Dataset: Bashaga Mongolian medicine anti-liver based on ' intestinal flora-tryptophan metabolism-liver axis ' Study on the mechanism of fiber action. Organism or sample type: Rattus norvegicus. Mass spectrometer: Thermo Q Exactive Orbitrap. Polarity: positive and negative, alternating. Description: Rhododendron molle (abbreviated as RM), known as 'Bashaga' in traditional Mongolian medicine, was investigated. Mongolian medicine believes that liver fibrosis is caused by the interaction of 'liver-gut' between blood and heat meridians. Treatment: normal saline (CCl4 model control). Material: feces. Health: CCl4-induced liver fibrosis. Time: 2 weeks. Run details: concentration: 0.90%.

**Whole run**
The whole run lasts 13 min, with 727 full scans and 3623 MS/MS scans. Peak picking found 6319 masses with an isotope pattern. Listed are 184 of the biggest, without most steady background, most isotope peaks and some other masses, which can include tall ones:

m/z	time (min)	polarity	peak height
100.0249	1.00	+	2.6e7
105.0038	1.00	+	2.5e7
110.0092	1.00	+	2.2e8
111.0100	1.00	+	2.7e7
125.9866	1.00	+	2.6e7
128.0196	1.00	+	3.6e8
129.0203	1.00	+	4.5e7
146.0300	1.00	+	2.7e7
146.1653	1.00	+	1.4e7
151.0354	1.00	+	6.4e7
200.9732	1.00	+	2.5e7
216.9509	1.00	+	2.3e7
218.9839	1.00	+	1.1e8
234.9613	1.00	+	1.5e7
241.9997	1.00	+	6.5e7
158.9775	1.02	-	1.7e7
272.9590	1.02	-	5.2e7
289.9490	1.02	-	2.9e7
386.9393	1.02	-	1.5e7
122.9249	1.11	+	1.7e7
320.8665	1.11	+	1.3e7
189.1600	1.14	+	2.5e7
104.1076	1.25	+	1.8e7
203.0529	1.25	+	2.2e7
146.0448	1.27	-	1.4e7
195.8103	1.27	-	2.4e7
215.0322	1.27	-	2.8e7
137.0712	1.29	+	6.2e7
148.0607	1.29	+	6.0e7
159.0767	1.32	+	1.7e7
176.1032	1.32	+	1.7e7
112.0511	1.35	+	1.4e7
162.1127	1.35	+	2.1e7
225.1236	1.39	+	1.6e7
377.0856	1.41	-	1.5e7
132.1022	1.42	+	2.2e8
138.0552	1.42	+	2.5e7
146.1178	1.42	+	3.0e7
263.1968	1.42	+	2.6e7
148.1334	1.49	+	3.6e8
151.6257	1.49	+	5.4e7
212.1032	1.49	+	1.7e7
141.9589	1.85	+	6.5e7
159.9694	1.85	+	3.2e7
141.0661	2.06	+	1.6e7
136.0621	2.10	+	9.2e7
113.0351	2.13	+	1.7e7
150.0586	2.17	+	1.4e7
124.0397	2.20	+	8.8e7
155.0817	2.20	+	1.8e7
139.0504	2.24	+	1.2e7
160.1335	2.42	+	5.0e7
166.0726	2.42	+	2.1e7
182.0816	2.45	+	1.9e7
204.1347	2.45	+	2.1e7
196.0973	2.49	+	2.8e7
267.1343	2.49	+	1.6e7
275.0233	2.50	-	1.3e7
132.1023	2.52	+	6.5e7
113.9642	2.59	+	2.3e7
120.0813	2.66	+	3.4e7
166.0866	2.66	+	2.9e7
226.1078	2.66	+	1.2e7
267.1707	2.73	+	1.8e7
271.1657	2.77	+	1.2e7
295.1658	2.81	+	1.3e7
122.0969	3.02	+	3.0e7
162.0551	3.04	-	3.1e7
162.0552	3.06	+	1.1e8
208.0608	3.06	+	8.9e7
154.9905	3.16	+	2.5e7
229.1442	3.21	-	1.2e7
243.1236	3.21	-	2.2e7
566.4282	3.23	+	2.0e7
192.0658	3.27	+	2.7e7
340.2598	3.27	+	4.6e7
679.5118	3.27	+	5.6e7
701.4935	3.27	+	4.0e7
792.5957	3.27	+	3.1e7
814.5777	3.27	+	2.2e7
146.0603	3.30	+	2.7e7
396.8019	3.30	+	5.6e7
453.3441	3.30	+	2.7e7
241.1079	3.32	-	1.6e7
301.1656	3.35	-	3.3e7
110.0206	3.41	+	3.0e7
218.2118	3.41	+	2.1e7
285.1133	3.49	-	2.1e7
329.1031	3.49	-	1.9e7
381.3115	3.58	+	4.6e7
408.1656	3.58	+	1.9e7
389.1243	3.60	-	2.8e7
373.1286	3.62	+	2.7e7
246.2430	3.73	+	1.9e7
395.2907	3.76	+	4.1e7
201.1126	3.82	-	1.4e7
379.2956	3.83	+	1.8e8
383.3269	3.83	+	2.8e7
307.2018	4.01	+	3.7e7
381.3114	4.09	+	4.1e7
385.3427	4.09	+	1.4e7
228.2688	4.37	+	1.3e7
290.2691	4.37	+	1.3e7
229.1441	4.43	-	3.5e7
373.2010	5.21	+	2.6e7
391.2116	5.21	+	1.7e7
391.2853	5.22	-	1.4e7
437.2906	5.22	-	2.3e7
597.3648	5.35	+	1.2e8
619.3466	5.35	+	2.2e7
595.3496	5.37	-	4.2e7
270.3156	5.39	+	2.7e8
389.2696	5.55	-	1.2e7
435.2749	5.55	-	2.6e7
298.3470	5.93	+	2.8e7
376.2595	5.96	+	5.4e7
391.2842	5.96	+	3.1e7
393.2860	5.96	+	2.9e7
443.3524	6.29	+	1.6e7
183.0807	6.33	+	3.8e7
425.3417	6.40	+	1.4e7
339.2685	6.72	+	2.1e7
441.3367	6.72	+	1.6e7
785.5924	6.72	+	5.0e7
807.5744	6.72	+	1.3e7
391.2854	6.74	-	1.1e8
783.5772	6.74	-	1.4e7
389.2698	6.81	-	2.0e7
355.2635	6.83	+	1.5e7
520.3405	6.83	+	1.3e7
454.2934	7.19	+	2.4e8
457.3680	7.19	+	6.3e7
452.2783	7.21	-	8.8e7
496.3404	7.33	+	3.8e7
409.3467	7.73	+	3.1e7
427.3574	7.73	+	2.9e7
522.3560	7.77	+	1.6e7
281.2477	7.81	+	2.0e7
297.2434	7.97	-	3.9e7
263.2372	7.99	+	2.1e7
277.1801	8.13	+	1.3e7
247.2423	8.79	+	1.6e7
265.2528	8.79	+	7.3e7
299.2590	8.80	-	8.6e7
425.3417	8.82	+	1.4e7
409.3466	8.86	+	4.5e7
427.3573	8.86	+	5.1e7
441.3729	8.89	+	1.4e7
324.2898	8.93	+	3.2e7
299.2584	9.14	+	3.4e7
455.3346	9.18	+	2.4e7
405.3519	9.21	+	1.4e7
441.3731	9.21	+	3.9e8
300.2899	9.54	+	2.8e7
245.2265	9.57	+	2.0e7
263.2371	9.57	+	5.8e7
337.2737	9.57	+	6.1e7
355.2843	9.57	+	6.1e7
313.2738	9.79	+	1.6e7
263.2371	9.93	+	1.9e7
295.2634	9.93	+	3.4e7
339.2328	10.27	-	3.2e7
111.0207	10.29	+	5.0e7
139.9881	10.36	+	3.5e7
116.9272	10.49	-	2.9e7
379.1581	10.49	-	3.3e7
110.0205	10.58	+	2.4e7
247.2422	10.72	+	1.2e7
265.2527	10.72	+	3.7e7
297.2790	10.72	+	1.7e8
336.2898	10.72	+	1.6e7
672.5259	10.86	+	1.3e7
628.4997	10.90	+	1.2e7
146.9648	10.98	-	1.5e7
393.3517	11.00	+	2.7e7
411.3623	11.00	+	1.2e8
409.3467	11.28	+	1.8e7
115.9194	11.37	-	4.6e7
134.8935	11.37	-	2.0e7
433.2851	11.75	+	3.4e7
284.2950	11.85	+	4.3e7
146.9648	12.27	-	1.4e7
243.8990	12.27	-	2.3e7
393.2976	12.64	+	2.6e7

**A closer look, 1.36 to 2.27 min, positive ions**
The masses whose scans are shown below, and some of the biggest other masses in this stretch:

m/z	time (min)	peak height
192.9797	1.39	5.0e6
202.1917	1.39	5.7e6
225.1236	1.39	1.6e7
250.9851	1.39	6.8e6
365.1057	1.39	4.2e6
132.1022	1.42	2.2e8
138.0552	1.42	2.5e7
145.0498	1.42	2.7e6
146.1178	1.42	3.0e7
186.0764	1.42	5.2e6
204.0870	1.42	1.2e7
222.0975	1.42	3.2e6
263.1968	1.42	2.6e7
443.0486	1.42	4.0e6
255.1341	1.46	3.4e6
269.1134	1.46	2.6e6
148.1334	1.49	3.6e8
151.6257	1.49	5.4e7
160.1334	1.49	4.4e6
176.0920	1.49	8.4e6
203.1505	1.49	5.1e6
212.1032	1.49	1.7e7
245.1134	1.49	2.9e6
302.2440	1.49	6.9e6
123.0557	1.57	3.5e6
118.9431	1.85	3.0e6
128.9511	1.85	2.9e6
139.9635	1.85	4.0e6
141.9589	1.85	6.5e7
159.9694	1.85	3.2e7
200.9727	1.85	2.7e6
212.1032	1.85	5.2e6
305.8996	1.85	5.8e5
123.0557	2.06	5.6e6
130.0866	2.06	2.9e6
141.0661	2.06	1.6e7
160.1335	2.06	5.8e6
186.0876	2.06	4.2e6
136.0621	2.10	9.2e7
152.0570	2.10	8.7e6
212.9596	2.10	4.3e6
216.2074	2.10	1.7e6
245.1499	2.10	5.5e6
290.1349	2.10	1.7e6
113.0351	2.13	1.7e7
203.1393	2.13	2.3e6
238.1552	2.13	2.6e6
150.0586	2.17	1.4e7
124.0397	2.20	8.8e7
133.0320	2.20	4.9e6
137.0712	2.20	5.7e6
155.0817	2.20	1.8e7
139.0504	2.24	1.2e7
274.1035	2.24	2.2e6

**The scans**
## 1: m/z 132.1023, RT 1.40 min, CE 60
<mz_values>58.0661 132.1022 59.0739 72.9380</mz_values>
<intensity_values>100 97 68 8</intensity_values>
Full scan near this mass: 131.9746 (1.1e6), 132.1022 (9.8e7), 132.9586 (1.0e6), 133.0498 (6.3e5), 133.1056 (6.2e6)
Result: Ion formula C6H14NO2+; adduct and structure open. Confidence 1.00.
Structure candidates, most likely first: Alanine betaine, CC(C(=O)[O-])[N+](C)(C)C as [M+H]+: 37% | Beta-alanine betaine, C[N+](C)(C)CCC(=O)[O-] as [M+H]+: 5% | (3-hydroxy-2-oxopropyl)-trimethylazanium, C[N+](C)(C)CC(=O)CO as [M]+: 5% | (1-hydroxy-2-oxopropyl)-trimethylazanium, CC(=O)C(O)[N+](C)(C)C as [M]+: 4% | none of these: 49%
Annotated peaks: 132.1022 C6H14NO2+ (precursor) | 58.0661 C3H8N+ (C3H6O2 lost)

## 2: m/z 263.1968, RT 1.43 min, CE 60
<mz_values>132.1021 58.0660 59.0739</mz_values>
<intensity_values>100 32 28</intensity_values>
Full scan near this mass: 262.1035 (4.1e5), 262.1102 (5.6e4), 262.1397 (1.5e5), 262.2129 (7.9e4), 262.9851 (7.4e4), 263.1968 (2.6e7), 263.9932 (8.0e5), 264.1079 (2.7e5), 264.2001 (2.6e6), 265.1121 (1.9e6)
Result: Ion formula C12H27N2O4+; adduct and structure open. Confidence 1.00.
Annotated peaks: 132.1021 C6H14NO2+ | 58.0660 C3H8N+

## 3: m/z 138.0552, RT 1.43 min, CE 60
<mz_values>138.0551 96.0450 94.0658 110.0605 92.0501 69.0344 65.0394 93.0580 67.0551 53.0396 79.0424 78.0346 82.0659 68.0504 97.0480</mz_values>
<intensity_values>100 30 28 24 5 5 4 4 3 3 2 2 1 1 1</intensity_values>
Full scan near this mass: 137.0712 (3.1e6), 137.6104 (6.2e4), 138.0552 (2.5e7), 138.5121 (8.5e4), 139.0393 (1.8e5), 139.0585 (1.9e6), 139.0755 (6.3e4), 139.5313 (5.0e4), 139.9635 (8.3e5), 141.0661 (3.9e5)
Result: Ion formula C7H8NO2+; adduct and structure open. Confidence 1.00. Class: Pyridines and derivatives.
Annotated peaks: 138.0551 C7H8NO2+ (precursor) | 110.0605 C6H8NO+ (CO lost) | 96.0450 C5H6NO+ (C2H2O lost) | 94.0658 C6H8N+ (CO2 lost) | 93.0580 C6H7N+• | 92.0501 C6H6N+ (CH2O2 lost) | 78.0346 C5H4N+ (C2H4O2 lost) | 69.0344 C4H5O+ (C3H3NO lost) | 67.0551 C5H7+ (C2HNO2 lost) | 65.0394 C5H5+ (C2H3NO2 lost) | 53.0396 C4H5+ (C3H3NO2 lost)

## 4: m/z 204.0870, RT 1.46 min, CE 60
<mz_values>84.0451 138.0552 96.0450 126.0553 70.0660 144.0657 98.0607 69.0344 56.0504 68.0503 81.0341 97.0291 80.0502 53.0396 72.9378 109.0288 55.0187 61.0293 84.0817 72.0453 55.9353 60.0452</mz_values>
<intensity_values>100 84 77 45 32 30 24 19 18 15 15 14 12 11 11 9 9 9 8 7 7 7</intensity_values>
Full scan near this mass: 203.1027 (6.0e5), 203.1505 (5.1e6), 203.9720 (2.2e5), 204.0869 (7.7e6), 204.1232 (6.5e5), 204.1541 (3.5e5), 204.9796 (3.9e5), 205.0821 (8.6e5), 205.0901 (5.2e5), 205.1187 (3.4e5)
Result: Ion formula C8H14NO5+; adduct and structure open. Confidence 1.00.
Annotated peaks: 144.0657 C6H10NO3+ (C2H4O2 lost) | 138.0552 C7H8NO2+ | 126.0553 C6H8NO2+ (C2H6O3 lost) | 109.0288 C6H5O2+ | 98.0607 C5H8NO+ | 97.0291 C5H5O2+ | 96.0450 C5H6NO+ | 84.0817 C5H10N+ | 84.0451 C4H6NO+ | 81.0341 C5H5O+ | 80.0502 C5H6N+ | 72.0453 C3H6NO+ | 70.0660 C4H8N+ | 69.0344 C4H5O+ | 68.0503 C4H6N+ | 61.0293 C2H5O2+ | 60.0452 C2H6NO+ | 56.0504 C3H6N+ | 55.0187 C3H3O+ | 53.0396 C4H5+

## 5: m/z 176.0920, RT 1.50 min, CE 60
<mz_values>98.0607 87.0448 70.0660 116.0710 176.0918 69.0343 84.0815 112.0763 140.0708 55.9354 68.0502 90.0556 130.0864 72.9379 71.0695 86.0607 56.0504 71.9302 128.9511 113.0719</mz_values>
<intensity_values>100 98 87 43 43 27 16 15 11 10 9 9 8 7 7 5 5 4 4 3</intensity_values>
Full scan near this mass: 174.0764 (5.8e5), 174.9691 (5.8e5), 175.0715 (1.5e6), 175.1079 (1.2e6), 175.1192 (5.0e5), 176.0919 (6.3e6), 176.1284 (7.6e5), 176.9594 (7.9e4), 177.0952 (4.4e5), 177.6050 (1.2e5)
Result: C7H14NO4+; most likely C7H13NO4 as [M+H]+. No structure assigned. Confidence 0.97. Class: Carboxylic acids and derivatives.
Structure candidates for C7H13NO4 [M+H]+, most likely first: Spermidic acid, O=C(O)CCCNCCC(=O)O: 39% | none of these: 61%
Annotated peaks: 176.0918 C7H14NO4+ (precursor) | 140.0708 C7H10NO2+ (2 H2O lost) | 130.0864 C6H12NO2+ (CH2O2 lost) | 116.0710 C5H10NO2+ (C2H4O2 lost) | 112.0763 C6H10NO+ (CH2O2 + H2O lost) | 98.0607 C5H8NO+ (C2H6O3 lost) | 90.0556 C3H8NO2+ (C4H6O2 lost) | 87.0448 C4H7O2+ (C3H7NO2 lost) | 86.0607 C4H8NO+ (C3H6O3 lost) | 84.0815 C5H10N+ (C2H4O4 lost) | 70.0660 C4H8N+ | 69.0343 C4H5O+ | 68.0502 C4H6N+ | 56.0504 C3H6N+

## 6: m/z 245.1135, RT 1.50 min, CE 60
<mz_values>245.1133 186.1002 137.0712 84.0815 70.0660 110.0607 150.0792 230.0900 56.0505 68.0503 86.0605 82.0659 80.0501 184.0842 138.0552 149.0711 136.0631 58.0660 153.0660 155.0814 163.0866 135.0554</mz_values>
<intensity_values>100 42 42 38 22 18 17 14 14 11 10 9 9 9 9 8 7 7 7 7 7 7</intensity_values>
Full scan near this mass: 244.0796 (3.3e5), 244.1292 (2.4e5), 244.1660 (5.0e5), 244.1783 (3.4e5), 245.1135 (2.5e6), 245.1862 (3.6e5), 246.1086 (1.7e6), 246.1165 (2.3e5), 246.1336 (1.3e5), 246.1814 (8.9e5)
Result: [M+H]+ of C10H16N2O5: palythine, COC1C(=N)CC(O)(CO)CC1=NCC(=O)O. Confidence 0.91. Class: Carboxylic acids and derivatives.
Structure candidates for C10H16N2O5 [M+H]+, most likely first: palythine, COC1C(=N)CC(O)(CO)CC1=NCC(=O)O: 91% | none of these: 9%
Annotated peaks: 245.1133 C10H17N2O5+ (precursor) | 163.0866 C9H11N2O+ | 155.0814 C7H11N2O2+ (C3H6O3 lost) | 153.0660 C7H9N2O2+ (C3H8O3 lost) | 150.0792 C8H10N2O+• | 149.0711 C8H9N2O+ | 138.0552 C7H8NO2+ | 137.0712 C7H9N2O+ | 136.0631 C7H8N2O+• | 135.0554 C7H7N2O+ | 110.0607 C6H8NO+ | 86.0605 C4H8NO+ | 84.0815 C5H10N+ | 82.0659 C5H8N+ | 80.0501 C5H6N+ | 70.0660 C4H8N+ | 68.0503 C4H6N+ | 58.0660 C3H8N+ | 56.0505 C3H6N+

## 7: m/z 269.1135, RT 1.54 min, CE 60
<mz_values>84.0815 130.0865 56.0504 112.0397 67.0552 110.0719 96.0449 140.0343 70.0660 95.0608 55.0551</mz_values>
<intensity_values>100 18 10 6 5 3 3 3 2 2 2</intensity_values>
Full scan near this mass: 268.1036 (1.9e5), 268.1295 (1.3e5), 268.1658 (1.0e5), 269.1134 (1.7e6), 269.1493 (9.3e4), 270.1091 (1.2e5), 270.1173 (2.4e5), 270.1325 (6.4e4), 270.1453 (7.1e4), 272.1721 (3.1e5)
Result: C12H17N2O5+; most likely C12H16N2O5 as [M+H]+. No structure assigned. Confidence 0.88. Class: Carboxylic acids and derivatives.
Structure candidates for C12H16N2O5 [M+H]+, most likely first: NC(CCCCn1cc(C(=O)O)ccc1=O)C(=O)O: 25% | NC(CCCCn1c(C(=O)O)cccc1=O)C(=O)O (in silico): 3% | none of these: 72%
Annotated peaks: 130.0865 C6H12NO2+ | 112.0397 C5H6NO2+ | 84.0815 C5H10N+ | 67.0552 C5H7+ | 56.0504 C3H6N+

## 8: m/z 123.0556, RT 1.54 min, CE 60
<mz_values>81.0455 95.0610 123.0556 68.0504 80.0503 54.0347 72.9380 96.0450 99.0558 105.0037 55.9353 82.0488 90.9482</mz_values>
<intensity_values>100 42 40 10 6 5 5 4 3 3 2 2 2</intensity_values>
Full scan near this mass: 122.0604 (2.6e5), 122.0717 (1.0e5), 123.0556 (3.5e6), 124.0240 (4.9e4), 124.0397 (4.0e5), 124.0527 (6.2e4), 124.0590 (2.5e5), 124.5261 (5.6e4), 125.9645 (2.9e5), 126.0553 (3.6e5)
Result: Ion formula C6H7N2O+; adduct and structure open. Confidence 1.00. Class: Azoles.
Annotated peaks: 123.0556 C6H7N2O+ (precursor) | 96.0450 C5H6NO+ (HCN lost) | 95.0610 C5H7N2+ (CO lost) | 81.0455 C4H5N2+ (C2H2O lost) | 80.0503 C5H6N+ (HNCO lost) | 68.0504 C4H6N+ (C2HNO lost) | 54.0347 C3H4N+ (C3H3NO lost)

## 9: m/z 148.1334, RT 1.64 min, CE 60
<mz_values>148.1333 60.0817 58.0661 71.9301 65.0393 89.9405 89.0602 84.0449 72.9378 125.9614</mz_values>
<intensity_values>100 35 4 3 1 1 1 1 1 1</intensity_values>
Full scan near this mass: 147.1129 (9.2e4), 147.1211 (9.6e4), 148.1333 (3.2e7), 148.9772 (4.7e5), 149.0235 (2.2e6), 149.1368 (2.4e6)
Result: Ion formula C7H18NO2+; adduct and structure open. Confidence 0.99.
Structure candidates for C7H18NO2 [M]+, most likely first: 2,4-dihydroxybutyl(trimethyl)azanium, C[N+](C)(C)CC(O)CCO: 15% | 2-(2-hydroxyethoxy)ethyl-trimethylazanium, C[N+](C)(C)CCOCCO: 11% | CC(O)C(O)C[N+](C)(C)C (in silico): 9% | 1,3-dihydroxybutan-2-yl(trimethyl)azanium, CC(O)C(CO)[N+](C)(C)C: 5% | none of these: 60%
Annotated peaks: 148.1333 C7H18NO2+ (precursor) | 65.0393 C5H5+ | 60.0817 C3H10N+ (C4H8O2 lost) | 58.0661 C3H8N+ (C4H10O2 lost)

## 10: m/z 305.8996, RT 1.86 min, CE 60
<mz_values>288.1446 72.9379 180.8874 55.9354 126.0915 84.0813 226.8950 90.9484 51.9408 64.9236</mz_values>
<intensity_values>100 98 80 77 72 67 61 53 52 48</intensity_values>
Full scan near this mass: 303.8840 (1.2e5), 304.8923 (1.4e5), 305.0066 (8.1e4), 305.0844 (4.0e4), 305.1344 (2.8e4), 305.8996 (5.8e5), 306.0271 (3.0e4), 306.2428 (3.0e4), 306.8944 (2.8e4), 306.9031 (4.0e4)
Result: Likely inorganic or metal-containing ion. Confidence 0.80.

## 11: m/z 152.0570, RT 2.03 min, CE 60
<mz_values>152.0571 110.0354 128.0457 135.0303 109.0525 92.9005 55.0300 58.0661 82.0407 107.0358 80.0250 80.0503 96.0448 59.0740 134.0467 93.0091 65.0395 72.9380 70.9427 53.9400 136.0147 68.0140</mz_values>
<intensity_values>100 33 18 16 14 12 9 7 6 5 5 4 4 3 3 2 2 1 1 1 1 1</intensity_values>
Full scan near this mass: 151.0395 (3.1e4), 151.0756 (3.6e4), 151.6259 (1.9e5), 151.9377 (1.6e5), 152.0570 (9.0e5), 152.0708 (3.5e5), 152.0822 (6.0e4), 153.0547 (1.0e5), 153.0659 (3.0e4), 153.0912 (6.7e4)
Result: Ion formula C5H6N5O+; adduct and structure open. Confidence 1.00. Class: Imidazopyrimidines.
Annotated peaks: 152.0571 C5H6N5O+ (precursor) | 135.0303 C5H3N4O+ (NH3 lost) | 134.0467 C5H4N5+ (H2O lost) | 110.0354 C4H4N3O+ (CH2N2 lost) | 107.0358 C4H3N4+ (CH3NO lost) | 93.0091 C4HN2O+ (CH5N3 lost) | 82.0407 C3H4N3+ (C2H2N2O lost) | 80.0250 C3H2N3+ (C2H4N2O lost) | 55.0300 C2H3N2+ (C3H3N3O lost)

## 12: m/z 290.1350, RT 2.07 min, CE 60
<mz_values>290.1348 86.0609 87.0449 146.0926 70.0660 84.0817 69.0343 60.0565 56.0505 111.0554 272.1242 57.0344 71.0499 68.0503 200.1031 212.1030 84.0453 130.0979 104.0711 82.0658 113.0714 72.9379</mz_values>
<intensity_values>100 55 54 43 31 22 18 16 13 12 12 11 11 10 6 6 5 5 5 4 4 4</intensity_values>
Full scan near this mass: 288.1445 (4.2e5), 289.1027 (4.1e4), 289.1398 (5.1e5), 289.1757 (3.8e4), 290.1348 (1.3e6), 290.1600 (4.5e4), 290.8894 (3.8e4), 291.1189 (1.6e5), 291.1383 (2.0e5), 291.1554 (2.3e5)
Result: Ion formula C11H20N3O6+; adduct and structure open. Confidence 0.98.
Annotated peaks: 290.1348 C11H20N3O6+ (precursor) | 200.1031 C8H14N3O3+ (C3H6O3 lost) | 146.0926 C5H12N3O2+ | 130.0979 C5H12N3O+ | 113.0714 C5H9N2O+ | 111.0554 C5H7N2O+ | 104.0711 C4H10NO2+ | 87.0449 C4H7O2+ | 86.0609 C4H8NO+ | 84.0817 C5H10N+ | 84.0453 C4H6NO+ | 82.0658 C5H8N+ | 71.0499 C4H7O+ | 70.0660 C4H8N+ | 69.0343 C4H5O+ | 68.0503 C4H6N+ | 57.0344 C3H5O+ | 56.0505 C3H6N+

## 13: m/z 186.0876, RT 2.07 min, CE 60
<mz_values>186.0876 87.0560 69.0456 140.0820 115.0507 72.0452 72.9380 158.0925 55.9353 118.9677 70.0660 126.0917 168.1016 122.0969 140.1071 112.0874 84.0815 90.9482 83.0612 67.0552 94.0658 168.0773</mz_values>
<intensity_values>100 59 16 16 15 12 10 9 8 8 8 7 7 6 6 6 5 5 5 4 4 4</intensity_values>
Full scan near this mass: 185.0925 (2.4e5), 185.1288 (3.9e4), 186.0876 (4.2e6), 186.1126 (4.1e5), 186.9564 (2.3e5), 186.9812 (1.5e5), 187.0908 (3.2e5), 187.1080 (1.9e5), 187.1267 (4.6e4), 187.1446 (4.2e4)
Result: Ion formula C7H12N3O3+; adduct and structure open. Confidence 0.92.
Annotated peaks: 186.0876 C7H12N3O3+ (precursor) | 168.0773 C7H10N3O2+ (H2O lost) | 158.0925 C6H12N3O2+ (CO lost) | 140.0820 C6H10N3O+ (CH2O2 lost) | 115.0507 C4H7N2O2+ (C3H5NO lost) | 112.0874 C5H10N3+ (C2H2O3 lost) | 94.0658 C6H8N+ (CH4N2O3 lost) | 87.0560 C3H7N2O+ (C4H5NO2 lost) | 84.0815 C5H10N+ | 83.0612 C4H7N2+ | 72.0452 C3H6NO+ | 70.0660 C4H8N+ | 69.0456 C3H5N2+ | 67.0552 C5H7+

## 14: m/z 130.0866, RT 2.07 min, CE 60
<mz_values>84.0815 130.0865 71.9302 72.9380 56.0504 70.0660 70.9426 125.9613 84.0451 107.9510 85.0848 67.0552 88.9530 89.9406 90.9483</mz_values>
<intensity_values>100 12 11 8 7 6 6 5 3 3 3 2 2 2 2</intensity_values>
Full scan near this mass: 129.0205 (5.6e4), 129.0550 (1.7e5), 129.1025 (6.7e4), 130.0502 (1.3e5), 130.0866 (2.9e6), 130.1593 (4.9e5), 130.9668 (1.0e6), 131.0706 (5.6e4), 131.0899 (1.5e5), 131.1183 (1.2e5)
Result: Ion formula C6H12NO2+; adduct and structure open. Confidence 1.00. Class: Carboxylic acids and derivatives. May be an in-source fragment.
Annotated peaks: 130.0865 C6H12NO2+ (precursor) | 84.0815 C5H10N+ (CH2O2 lost) | 70.0660 C4H8N+ (C2H4O2 lost) | 56.0504 C3H6N+ (C3H6O2 lost)

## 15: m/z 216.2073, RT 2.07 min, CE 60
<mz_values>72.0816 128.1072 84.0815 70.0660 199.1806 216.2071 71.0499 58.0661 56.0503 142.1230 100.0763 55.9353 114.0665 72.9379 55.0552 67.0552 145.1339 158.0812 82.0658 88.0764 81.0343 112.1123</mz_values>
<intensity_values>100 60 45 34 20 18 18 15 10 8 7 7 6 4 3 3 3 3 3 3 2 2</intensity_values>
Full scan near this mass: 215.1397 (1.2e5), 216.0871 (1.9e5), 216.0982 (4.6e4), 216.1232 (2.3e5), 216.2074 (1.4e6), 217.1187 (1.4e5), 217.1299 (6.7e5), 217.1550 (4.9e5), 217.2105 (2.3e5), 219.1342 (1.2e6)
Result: C11H26N3O+; most likely C11H25N3O as [M+H]+. No structure assigned. Confidence 0.96. Class: Carboximidic acids and derivatives.
Annotated peaks: 216.2071 C11H26N3O+ (precursor) | 199.1806 C11H23N2O+ (NH3 lost) | 142.1230 C8H16NO+ (C3H10N2 lost) | 128.1072 C7H14NO+ (C4H12N2 lost) | 100.0763 C5H10NO+ | 84.0815 C5H10N+ | 72.0816 C4H10N+ | 71.0499 C4H7O+ | 70.0660 C4H8N+ | 58.0661 C3H8N+ | 56.0503 C3H6N+

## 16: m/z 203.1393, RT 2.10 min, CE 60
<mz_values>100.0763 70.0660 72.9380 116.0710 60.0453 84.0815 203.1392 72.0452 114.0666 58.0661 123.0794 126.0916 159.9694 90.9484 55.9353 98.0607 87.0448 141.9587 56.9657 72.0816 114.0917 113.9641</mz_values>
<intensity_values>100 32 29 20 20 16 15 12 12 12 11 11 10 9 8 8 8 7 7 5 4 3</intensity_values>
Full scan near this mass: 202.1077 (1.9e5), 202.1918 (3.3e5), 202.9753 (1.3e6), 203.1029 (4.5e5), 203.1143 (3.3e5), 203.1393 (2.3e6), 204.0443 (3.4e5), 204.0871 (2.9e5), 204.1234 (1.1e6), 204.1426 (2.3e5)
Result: Ion formula C9H19N2O3+; adduct and structure open. Confidence 0.96.
Structure candidates for C9H18N2O3 [M+H]+, most likely first: 4-amino-2-(morpholin-4-ylmethyl)oxolan-3-ol, NC1COC(CN2CCOCC2)C1O: 23% | CC(=O)NCC1OCC(N(C)C)C1O: 3% | none of these: 74%
Annotated peaks: 203.1392 C9H19N2O3+ (precursor) | 126.0916 C7H12NO+ (C2H7NO2 lost) | 116.0710 C5H10NO2+ (C4H9NO lost) | 100.0763 C5H10NO+ | 98.0607 C5H8NO+ | 87.0448 C4H7O2+ | 84.0815 C5H10N+ | 72.0816 C4H10N+ | 72.0452 C3H6NO+ | 70.0660 C4H8N+ | 60.0453 C2H6NO+ | 58.0661 C3H8N+

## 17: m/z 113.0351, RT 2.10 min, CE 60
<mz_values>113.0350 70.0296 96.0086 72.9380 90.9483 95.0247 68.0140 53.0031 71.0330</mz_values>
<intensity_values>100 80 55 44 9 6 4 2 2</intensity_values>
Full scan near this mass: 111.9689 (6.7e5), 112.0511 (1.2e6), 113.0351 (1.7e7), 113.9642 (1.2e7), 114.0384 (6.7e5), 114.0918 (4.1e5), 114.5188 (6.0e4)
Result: Level 2: Uracil | C4H4N2O2 | [M+H]+ | O=c1[nH]ccc(=O)[nH]1. Class: Organoheterocyclic compounds > Diazines.
Annotated peaks: 113.0350 C4H5N2O2+ (precursor) | 96.0086 C4H2NO2+ (NH3 lost) | 95.0247 C4H3N2O+ (H2O lost) | 70.0296 C3H4NO+ (HNCO lost) | 68.0140 C3H2NO+ (CH3NO lost)

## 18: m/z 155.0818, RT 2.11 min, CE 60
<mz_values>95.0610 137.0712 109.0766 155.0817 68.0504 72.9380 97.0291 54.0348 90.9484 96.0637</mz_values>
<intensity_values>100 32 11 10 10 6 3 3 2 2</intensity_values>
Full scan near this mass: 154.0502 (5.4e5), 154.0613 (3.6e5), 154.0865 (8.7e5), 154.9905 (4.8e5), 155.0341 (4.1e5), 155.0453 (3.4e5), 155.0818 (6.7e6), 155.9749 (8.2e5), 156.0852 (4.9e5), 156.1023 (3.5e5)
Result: C7H11N2O2+; most likely C7H10N2O2 as [M+H]+. No structure assigned. Confidence 0.99.
Structure candidates for C7H10N2O2 [M+H]+, most likely first: 3-(1-methylimidazol-4-yl)propanoic acid, Cn1cnc(CCC(=O)O)c1: 23% | none of these: 77%
Annotated peaks: 155.0817 C7H11N2O2+ (precursor) | 137.0712 C7H9N2O+ (H2O lost) | 109.0766 C6H9N2+ (CH2O2 lost) | 95.0610 C5H7N2+ (C2H4O2 lost) | 68.0504 C4H6N+ (C3H5NO2 lost)

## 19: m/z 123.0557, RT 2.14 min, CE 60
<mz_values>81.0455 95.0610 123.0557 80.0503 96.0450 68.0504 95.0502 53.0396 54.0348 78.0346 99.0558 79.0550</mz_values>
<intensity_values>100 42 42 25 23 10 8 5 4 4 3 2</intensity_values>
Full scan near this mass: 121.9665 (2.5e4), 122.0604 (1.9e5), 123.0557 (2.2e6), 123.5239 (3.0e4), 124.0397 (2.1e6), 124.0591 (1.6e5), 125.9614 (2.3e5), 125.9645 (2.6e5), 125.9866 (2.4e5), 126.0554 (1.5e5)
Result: Ion formula C6H7N2O+; adduct and structure open. Confidence 1.00.
Annotated peaks: 123.0557 C6H7N2O+ (precursor) | 96.0450 C5H6NO+ (HCN lost) | 95.0610 C5H7N2+ (CO lost) | 81.0455 C4H5N2+ (C2H2O lost) | 80.0503 C5H6N+ (HNCO lost) | 68.0504 C4H6N+ (C2HNO lost) | 54.0348 C3H4N+ (C3H3NO lost) | 53.0396 C4H5+ (C2H2N2O lost)

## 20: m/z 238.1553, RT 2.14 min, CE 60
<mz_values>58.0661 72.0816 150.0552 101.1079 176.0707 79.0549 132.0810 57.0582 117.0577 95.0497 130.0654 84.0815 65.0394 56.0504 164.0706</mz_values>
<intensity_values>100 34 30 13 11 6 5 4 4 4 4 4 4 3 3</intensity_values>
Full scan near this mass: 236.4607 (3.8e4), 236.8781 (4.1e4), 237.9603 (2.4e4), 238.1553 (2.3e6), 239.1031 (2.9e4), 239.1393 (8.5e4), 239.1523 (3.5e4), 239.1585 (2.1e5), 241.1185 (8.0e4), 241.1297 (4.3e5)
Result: C12H20N3O2+; most likely C12H19N3O2 as [M+H]+. No structure assigned. Confidence 0.99. Class: Benzene and substituted derivatives.
Annotated peaks: 150.0552 C8H8NO2+ (C4H12N2 lost) | 132.0810 C9H10N+ | 101.1079 C5H13N2+ | 79.0549 C6H7+ | 72.0816 C4H10N+ | 58.0661 C3H8N+

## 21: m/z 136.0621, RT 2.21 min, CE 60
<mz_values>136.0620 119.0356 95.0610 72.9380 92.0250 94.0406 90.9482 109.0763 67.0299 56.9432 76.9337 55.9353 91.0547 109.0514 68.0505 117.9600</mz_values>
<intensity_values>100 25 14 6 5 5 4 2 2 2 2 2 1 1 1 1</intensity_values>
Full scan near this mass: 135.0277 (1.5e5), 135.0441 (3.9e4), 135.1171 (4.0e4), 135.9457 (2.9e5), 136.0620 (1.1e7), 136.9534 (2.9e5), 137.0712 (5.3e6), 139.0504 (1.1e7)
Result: Ion formula C5H6N5+; adduct and structure open. A better scan would help confirm this. Confidence 0.96.
Annotated peaks: 136.0620 C5H6N5+ (precursor) | 119.0356 C5H3N4+ (NH3 lost) | 94.0406 C4H4N3+ (CH2N2 lost) | 92.0250 C4H2N3+ (CH4N2 lost) | 67.0299 C3H3N2+ (C2H3N3 lost)

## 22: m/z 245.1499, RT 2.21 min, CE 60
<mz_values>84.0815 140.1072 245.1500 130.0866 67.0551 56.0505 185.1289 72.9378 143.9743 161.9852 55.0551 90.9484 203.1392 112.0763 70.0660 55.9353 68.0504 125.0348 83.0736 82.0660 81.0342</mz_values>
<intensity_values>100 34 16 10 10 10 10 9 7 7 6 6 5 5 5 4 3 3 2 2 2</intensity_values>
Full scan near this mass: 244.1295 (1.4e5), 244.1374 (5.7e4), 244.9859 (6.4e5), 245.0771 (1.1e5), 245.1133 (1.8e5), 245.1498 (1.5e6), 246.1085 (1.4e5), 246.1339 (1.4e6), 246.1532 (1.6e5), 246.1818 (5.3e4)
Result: Ion formula C11H21N2O4+; adduct and structure open. Confidence 1.00. Class: Carboxylic acids and derivatives.
Annotated peaks: 245.1500 C11H21N2O4+ (precursor) | 203.1392 C9H19N2O3+ (C2H2O lost) | 185.1289 C9H17N2O2+ (C2H4O2 lost) | 140.1072 C8H14NO+ | 130.0866 C6H12NO2+ | 112.0763 C6H10NO+ | 84.0815 C5H10N+ | 70.0660 C4H8N+ | 67.0551 C5H7+ | 56.0505 C3H6N+ | 55.0551 C4H7+

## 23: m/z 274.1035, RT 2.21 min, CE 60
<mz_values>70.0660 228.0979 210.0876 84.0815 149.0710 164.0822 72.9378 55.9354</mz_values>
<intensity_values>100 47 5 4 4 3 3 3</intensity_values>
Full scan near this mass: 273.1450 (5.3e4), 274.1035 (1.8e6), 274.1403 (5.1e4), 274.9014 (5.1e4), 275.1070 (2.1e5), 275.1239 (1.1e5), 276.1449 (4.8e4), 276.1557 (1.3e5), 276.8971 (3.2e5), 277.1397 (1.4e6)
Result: Ion formula C10H16N3O6+; adduct and structure open. Confidence 0.95.
Annotated peaks: 210.0876 C9H12N3O3+ (CH2O2 + H2O lost) | 70.0660 C4H8N+

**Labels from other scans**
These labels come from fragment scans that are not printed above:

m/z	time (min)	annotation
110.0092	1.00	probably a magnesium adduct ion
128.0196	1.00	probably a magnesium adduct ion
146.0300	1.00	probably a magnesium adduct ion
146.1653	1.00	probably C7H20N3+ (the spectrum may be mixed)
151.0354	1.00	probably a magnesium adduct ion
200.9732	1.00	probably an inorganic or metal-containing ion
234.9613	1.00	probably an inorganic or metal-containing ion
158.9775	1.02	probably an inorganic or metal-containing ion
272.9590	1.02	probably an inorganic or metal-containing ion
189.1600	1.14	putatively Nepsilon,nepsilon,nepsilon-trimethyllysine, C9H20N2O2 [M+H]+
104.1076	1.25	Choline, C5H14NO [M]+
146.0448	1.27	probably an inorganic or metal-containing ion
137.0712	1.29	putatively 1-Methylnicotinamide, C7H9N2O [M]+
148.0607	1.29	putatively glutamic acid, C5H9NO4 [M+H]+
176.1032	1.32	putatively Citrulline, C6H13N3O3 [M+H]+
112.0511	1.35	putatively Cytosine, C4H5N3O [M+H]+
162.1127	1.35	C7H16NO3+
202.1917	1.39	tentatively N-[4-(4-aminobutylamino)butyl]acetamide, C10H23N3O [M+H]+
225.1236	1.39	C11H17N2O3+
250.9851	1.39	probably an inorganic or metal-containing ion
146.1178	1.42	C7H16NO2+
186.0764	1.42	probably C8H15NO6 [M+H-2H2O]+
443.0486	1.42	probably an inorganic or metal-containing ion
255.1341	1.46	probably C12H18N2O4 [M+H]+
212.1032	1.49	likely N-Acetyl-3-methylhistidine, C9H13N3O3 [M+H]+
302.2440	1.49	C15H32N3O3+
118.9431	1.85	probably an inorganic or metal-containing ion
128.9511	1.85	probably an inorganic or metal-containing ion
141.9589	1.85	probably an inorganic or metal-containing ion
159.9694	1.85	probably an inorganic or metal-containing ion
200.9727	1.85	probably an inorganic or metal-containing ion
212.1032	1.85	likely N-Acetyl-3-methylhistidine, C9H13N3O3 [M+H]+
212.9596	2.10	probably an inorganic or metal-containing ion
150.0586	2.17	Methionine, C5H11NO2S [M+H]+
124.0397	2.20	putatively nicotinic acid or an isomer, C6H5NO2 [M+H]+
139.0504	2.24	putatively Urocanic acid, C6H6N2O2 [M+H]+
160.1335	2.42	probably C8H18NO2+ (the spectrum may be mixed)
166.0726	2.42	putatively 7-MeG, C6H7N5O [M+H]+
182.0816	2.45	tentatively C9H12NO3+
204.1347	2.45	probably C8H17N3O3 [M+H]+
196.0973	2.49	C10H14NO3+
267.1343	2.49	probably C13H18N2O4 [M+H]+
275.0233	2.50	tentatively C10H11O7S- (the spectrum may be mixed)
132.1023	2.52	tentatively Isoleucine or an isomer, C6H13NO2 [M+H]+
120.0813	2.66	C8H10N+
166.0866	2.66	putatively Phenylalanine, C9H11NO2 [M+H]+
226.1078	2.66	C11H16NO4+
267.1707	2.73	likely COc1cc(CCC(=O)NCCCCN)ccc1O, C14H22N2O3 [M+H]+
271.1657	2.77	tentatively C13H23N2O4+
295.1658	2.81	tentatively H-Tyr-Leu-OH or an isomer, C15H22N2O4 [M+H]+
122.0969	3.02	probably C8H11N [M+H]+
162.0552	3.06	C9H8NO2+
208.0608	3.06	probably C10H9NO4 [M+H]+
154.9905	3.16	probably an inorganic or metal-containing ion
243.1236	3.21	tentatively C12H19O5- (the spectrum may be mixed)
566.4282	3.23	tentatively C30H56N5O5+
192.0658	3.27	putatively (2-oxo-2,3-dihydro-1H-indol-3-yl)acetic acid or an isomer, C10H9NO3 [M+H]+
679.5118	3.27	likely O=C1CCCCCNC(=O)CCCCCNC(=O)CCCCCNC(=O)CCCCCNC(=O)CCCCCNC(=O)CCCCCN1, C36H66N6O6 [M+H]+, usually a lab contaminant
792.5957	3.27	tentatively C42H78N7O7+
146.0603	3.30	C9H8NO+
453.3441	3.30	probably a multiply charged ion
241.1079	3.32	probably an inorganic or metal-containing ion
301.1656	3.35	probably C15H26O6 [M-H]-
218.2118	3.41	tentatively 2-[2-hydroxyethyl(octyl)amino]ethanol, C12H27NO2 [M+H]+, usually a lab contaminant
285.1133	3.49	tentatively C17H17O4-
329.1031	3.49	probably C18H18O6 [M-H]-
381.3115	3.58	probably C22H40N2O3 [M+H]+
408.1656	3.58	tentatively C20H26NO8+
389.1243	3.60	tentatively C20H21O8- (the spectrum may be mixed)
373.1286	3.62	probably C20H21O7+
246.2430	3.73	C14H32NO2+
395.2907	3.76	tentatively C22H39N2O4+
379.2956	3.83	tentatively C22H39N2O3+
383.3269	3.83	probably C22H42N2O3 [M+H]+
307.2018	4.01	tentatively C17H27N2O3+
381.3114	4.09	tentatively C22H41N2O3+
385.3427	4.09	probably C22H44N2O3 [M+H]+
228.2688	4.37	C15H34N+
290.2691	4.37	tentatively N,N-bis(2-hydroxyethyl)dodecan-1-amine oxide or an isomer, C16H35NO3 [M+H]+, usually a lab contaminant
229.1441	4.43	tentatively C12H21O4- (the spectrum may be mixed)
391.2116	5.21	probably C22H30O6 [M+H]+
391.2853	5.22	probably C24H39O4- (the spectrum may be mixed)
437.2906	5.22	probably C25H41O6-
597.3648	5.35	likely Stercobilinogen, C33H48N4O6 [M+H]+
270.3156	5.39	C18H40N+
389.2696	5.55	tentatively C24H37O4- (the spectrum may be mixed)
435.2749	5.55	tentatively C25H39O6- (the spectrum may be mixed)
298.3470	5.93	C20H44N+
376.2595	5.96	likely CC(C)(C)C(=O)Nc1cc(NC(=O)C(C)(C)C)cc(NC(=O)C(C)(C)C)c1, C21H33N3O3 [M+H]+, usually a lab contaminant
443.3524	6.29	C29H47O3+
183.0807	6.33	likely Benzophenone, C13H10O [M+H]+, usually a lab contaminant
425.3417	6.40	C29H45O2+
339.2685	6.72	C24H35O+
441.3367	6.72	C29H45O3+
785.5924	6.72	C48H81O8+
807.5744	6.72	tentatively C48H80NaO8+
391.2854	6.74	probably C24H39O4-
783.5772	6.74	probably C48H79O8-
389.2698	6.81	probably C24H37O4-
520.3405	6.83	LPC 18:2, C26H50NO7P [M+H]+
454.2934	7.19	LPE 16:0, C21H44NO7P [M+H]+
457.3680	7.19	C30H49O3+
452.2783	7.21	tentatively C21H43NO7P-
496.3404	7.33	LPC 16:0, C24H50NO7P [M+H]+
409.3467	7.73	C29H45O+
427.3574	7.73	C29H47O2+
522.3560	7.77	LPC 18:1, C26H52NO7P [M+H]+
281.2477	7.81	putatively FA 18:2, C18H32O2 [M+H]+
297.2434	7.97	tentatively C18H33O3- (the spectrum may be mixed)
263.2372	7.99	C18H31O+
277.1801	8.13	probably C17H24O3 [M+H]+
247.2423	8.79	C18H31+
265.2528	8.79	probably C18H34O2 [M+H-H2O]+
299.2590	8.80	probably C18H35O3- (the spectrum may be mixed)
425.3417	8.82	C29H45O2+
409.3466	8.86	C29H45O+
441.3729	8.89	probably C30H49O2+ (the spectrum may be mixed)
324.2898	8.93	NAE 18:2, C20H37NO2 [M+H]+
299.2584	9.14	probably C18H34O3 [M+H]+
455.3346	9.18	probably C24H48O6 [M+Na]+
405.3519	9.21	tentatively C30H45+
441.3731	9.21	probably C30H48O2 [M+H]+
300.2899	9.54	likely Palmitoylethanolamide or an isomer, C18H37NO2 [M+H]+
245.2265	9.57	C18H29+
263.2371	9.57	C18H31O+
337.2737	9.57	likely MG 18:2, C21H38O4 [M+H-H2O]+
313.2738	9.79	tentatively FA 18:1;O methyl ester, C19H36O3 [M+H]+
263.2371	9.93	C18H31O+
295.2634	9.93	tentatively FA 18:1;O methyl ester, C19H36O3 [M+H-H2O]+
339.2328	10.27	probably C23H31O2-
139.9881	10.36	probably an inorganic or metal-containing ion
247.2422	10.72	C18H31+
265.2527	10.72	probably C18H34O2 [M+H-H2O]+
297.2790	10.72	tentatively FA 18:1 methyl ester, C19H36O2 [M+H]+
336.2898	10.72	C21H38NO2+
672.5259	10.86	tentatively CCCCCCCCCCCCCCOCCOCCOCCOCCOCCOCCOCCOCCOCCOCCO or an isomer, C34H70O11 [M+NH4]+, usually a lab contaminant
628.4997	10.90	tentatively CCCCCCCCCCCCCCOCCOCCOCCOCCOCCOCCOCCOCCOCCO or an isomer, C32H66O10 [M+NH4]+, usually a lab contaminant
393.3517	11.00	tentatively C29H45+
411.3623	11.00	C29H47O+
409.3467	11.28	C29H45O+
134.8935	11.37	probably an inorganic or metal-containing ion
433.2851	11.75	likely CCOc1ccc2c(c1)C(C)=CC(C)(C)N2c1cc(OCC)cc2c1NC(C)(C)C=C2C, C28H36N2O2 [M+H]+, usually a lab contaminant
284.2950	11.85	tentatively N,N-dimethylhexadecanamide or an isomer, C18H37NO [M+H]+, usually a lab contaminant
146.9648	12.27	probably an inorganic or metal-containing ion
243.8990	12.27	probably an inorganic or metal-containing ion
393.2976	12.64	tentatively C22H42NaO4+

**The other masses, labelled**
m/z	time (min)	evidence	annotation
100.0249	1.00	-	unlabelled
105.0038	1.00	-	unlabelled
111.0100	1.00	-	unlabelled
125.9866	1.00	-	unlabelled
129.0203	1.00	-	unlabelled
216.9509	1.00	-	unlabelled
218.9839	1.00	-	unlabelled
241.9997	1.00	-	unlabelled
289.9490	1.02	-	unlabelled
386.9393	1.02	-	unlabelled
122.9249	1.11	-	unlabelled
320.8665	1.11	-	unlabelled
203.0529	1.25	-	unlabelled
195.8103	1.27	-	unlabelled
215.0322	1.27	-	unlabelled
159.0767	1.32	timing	probably [M+H-NH3]+ of the molecule that gives 176.1032 (putatively Citrulline)
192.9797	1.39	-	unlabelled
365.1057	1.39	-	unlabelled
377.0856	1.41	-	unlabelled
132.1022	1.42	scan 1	C6H14NO2+
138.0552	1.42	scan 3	C7H8NO2+
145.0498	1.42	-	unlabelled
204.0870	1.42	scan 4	C8H14NO5+
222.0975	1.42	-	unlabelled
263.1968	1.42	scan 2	C12H27N2O4+
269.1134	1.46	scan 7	probably C12H16N2O5 [M+H]+
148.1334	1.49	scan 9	C7H18NO2+
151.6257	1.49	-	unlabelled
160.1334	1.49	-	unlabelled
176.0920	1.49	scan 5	probably C7H13NO4 [M+H]+
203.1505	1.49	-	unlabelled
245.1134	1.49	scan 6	palythine, C10H16N2O5 [M+H]+
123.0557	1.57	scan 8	C6H7N2O+
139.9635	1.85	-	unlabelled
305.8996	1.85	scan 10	probably an inorganic or metal-containing ion
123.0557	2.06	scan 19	C6H7N2O+
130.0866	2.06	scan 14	C6H12NO2+
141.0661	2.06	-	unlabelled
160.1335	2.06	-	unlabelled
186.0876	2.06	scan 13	C7H12N3O3+
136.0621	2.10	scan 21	probably C5H6N5+
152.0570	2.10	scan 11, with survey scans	probably an isotope peak of 150.0586, and not the ion that its scan alone suggests
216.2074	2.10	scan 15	probably C11H25N3O [M+H]+
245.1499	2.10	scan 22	C11H21N2O4+
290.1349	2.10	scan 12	C11H20N3O6+
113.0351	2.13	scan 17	putatively Uracil, C4H4N2O2 [M+H]+
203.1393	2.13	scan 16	C9H19N2O3+
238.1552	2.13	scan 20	probably C12H19N3O2 [M+H]+
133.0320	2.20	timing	probably [M+H-NH3]+ of the molecule that gives 150.0586 (Methionine)
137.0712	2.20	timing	probably [M+H-H2O]+ of the molecule that gives 155.0817 (C7H10N2O2)
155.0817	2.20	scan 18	probably C7H10N2O2 [M+H]+
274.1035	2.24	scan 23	C10H16N3O6+
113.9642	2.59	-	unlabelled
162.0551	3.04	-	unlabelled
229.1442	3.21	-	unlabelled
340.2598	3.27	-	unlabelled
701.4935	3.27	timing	probably [M+Na]+ of the molecule that gives 679.5118 (C36H66N6O6), usually a lab contaminant
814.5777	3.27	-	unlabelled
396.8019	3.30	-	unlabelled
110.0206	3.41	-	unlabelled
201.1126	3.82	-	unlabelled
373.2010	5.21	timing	probably [M+H-H2O]+ of the molecule that gives 391.2116 (C22H30O6)
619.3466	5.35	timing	probably [M+Na]+ of the molecule that gives 597.3648 (likely Stercobilinogen)
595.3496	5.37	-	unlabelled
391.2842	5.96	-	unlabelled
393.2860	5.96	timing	probably [M+NH4]+ of the molecule that gives 376.2595 (C21H33N3O3), usually a lab contaminant
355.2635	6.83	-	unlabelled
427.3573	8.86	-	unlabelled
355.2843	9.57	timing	probably [M+H]+ of the molecule that gives 337.2737 (likely MG 18:2)
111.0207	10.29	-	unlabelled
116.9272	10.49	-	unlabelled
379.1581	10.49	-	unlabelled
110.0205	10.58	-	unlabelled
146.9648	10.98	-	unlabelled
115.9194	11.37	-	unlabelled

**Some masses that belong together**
- At 1.32 min, 2 masses probably come from one molecule, putatively Citrulline (C6H13N3O3): 176.1032 [M+H]+ and 159.0767 [M+H-NH3]+.
- At 2.17 min, 2 masses probably come from one molecule, Methionine (C5H11NO2S): 150.0586 [M+H]+ and 133.0320 [M+H-NH3]+.
- At 2.20 min, 2 masses probably come from one molecule, C7H10N2O2: 155.0817 [M+H]+ and 137.0712 [M+H-H2O]+.
- At 3.27 min, 2 masses probably come from one molecule, likely O=C1CCCCCNC(=O)CCCCCNC(=O)CCCCCNC(=O)CCCCCNC(=O)CCCCCNC(=O)CCCCCN1 (C36H66N6O6), usually a lab contaminant: 679.5118 [M+H]+ and 701.4935 [M+Na]+.
- At 5.21 min, 2 masses probably come from one molecule, C22H30O6: 391.2116 [M+H]+ and 373.2010 [M+H-H2O]+.
- At 5.35 min, 2 masses probably come from one molecule, likely Stercobilinogen (C33H48N4O6): 597.3648 [M+H]+ and 619.3466 [M+Na]+.
- At 5.96 min, 2 masses probably come from one molecule, likely CC(C)(C)C(=O)Nc1cc(NC(=O)C(C)(C)C)cc(NC(=O)C(C)(C)C)c1 (C21H33N3O3), usually a lab contaminant: 376.2595 [M+H]+ and 393.2860 [M+NH4]+.
- At 9.57 min, 2 masses probably come from one molecule, likely MG 18:2 (C21H38O4): 337.2737 [M+H-H2O]+ and 355.2843 [M+H]+.